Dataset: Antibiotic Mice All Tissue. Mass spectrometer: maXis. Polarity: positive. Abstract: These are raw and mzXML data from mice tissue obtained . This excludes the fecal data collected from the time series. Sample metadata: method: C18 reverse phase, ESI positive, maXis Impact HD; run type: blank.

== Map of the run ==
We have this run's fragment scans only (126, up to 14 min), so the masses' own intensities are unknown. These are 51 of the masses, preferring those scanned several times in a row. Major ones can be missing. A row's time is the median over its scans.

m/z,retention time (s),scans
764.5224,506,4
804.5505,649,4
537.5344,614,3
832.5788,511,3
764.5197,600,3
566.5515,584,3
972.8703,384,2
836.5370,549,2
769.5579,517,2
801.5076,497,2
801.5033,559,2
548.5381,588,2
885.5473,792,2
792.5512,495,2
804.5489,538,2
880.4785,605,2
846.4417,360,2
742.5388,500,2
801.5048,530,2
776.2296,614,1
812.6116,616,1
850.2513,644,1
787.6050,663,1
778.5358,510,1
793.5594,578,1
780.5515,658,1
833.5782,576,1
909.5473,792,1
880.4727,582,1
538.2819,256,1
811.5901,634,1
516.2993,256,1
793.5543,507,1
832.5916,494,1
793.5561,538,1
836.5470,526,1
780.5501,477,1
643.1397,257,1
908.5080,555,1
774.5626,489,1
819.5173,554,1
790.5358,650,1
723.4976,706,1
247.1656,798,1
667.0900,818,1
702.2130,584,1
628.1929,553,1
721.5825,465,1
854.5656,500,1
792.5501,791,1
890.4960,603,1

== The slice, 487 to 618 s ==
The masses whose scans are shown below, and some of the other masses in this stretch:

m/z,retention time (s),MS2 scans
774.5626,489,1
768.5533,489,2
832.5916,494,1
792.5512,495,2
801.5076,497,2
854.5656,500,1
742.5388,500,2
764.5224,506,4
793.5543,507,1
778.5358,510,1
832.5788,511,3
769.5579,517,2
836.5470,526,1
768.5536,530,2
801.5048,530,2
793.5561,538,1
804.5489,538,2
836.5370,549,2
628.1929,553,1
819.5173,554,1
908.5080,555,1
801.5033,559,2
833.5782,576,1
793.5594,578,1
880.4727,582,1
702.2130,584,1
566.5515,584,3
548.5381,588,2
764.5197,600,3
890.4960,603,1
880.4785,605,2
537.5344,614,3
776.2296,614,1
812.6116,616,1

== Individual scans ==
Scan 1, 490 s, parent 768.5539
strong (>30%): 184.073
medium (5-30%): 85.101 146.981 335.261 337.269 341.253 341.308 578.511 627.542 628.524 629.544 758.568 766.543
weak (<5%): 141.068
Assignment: The ion is C43H79NO8P+. Estimated probability 0.99. Class: Glycerophospholipids.
Peak assignments:
m/z 85.101 C6H13+
m/z 141.068 C11H9+
m/z 578.511 C36H68NO4+

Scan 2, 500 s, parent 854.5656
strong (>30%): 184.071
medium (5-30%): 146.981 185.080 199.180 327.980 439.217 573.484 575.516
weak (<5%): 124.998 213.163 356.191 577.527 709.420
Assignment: The ion is C50H81NO8P+. Estimated probability 1.00.
Peak assignments:
m/z 124.998 C2H6O4P+
m/z 185.080 C9H13O4+
m/z 213.163 C16H21+
m/z 573.484 C37H65O4+
m/z 709.420 C42H62O7P+

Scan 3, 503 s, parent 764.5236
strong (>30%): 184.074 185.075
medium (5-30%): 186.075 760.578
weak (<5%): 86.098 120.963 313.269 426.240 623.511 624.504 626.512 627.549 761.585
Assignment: The ion is C43H75NO8P+. Estimated probability 0.99. Class: Glycerophospholipids.
Peak assignments:
m/z 186.075 C8H12NO4+

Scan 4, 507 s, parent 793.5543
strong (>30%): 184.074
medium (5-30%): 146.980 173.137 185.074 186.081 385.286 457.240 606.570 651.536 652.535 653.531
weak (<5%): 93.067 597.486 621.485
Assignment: Ion formula probably C45H79NO8P+. The selected precursor is its M+1 isotope peak. Estimated probability 0.83.

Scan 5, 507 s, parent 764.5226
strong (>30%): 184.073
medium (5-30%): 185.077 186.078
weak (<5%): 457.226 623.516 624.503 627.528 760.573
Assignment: The ion is C43H75NO8P+. Estimated probability 0.99.

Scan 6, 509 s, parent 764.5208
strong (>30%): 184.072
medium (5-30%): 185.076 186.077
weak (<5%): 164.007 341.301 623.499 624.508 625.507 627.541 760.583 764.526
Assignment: The ion is C43H75NO8P+. Estimated probability 0.99.

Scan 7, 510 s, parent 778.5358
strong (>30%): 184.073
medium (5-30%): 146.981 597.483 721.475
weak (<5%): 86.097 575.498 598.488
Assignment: Ion C44H77NO8P+, likely [M+H]+ of C44H76NO8P; structure open. Estimated probability 0.90. Class: Glycerophospholipids.
Peak assignments:
m/z 721.475 C41H70O8P+

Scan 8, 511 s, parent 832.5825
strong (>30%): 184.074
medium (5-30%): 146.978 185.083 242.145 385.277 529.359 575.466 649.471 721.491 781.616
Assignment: Ion C48H83NO8P+, likely [M+H]+ of C48H82NO8P; structure open. Estimated probability 0.84. Class: Glycerophospholipids.
Peak assignments:
m/z 185.083 C12H11NO+•
m/z 385.277 C28H35N+•
m/z 575.466 C36H63O5+
m/z 721.491 C45H70O5P+

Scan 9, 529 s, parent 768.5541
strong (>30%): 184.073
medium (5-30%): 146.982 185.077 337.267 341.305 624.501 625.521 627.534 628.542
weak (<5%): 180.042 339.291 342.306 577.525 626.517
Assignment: The ion is C43H79NO8P+. Estimated probability 0.99. Class: Glycerophospholipids.
Peak assignments:
m/z 341.305 C21H41O3+
m/z 625.521 C41H69O4+
m/z 627.534 C41H71O4+
m/z 628.542 C37H75NO4P+

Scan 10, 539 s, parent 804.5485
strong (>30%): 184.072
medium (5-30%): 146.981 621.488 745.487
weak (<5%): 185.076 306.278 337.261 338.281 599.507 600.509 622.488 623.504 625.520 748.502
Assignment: [M+H]+ of PC 38:7, C46H78NO8P. Estimated probability 0.91.

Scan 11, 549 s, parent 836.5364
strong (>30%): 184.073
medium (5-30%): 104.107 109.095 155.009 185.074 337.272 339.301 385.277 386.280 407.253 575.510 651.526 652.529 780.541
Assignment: [M+H]+ of PS 40:6, C46H78NO10P. Estimated probability 0.92.
Peak assignments:
m/z 104.107 C5H14NO+
m/z 337.272 C21H37O3+
m/z 385.277 C28H35N+•
m/z 407.253 C20H40O6P+

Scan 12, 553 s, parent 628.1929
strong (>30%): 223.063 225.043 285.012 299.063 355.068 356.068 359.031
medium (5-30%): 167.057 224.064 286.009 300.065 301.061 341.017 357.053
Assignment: Likely siloxane background ion. Estimated probability 0.95.

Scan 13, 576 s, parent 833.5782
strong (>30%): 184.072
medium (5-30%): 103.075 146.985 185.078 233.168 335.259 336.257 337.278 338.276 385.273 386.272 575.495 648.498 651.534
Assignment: Ion formula probably C47H82N2O8P+.
Peak assignments:
m/z 103.075 C5H11O2+

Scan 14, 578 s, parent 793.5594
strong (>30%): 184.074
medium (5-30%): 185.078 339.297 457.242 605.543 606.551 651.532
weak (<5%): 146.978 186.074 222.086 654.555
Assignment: Ion formula probably C45H79NO8P+.

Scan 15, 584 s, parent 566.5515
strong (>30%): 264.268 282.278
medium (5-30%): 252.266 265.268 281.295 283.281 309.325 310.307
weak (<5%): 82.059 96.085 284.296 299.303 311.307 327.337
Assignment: Cer 18:1;O2/18:0, C36H71NO3, [M+H]+; ceramide by its class-specific fragments.
Peak assignments:
m/z 264.268 C18H34N+
m/z 282.278 C18H36NO+

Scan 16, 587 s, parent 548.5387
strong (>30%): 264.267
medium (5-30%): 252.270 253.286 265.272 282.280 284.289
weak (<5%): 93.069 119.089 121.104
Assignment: Lipid: Cer 18:1;O2/18:0 (C36H71NO3, [M+H-H2O]+).
Peak assignments:
m/z 93.069 C7H9+
m/z 252.270 C17H34N+
m/z 264.267 C18H34N+
m/z 282.280 C18H36NO+

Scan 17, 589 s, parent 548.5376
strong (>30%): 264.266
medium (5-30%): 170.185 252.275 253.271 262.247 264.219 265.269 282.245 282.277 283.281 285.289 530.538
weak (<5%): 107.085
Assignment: ceramide; Cer 18:1;O2/18:0; C36H71NO3; [M+H-H2O]+.
Peak assignments:
m/z 107.085 C8H11+
m/z 264.266 C18H34N+
m/z 282.277 C18H36NO+

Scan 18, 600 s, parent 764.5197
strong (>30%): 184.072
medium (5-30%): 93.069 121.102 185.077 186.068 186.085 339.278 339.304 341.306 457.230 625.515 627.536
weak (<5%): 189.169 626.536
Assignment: Ion formula probably C43H75NO8P+. Estimated probability 0.83.
Peak assignments:
m/z 93.069 C7H9+
m/z 121.102 C9H13+
m/z 339.304 C25H39+
m/z 341.306 C21H41O3+
m/z 457.230 C23H38O7P+
m/z 625.515 C41H69O4+
m/z 627.536 C41H71O4+

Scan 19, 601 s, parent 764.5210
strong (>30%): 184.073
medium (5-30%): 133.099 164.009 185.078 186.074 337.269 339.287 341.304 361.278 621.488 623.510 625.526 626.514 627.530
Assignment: Ion formula probably C43H75NO8P+. Estimated probability 0.79.
Peak assignments:
m/z 339.287 C21H39O3+
m/z 341.304 C21H41O3+

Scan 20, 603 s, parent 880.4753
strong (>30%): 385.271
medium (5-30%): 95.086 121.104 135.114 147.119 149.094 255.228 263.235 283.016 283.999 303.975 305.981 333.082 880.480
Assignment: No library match. No formula scored well. Fragments with one fitting formula: 95.086 C7H11+.

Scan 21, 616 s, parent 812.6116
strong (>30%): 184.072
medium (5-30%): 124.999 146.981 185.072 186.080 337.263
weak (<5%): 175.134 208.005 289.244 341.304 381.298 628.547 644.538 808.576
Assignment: [M+H]+ of PC 38:3, C46H86NO8P. Estimated probability 1.00.
Peak assignments:
m/z 124.999 C2H6O4P+
m/z 381.298 C23H41O4+

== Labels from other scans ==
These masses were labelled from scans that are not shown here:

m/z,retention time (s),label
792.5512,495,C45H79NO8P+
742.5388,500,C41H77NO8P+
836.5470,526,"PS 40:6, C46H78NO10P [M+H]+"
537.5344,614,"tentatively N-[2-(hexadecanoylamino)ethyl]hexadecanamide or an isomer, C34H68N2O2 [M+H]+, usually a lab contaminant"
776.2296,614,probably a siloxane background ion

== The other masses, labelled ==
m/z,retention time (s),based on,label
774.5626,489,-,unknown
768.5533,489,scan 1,C43H79NO8P+
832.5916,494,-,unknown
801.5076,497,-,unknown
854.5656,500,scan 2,C50H81NO8P+
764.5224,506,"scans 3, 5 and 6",C43H75NO8P+
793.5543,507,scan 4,perhaps an isotope peak of C45H79NO8P+
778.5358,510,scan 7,probably C44H76NO8P [M+H]+
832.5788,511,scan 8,probably C48H82NO8P [M+H]+
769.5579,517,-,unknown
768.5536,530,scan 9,C43H79NO8P+
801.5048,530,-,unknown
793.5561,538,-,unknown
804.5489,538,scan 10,"PC 38:7, C46H78NO8P [M+H]+"
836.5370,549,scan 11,"PS 40:6, C46H78NO10P [M+H]+"
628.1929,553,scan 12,probably a siloxane background ion
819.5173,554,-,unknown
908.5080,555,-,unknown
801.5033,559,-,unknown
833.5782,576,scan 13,tentatively C47H82N2O8P+
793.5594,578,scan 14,perhaps an isotope peak of C45H79NO8P+
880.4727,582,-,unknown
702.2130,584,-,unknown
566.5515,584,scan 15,"Cer 18:1;O2/18:0, C36H71NO3 [M+H]+"
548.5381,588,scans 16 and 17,"Cer 18:1;O2/18:0, C36H71NO3 [M+H-H2O]+"
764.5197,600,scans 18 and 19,tentatively C43H75NO8P+
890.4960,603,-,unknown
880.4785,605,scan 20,unknown
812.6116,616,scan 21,"PC 38:3, C46H86NO8P [M+H]+"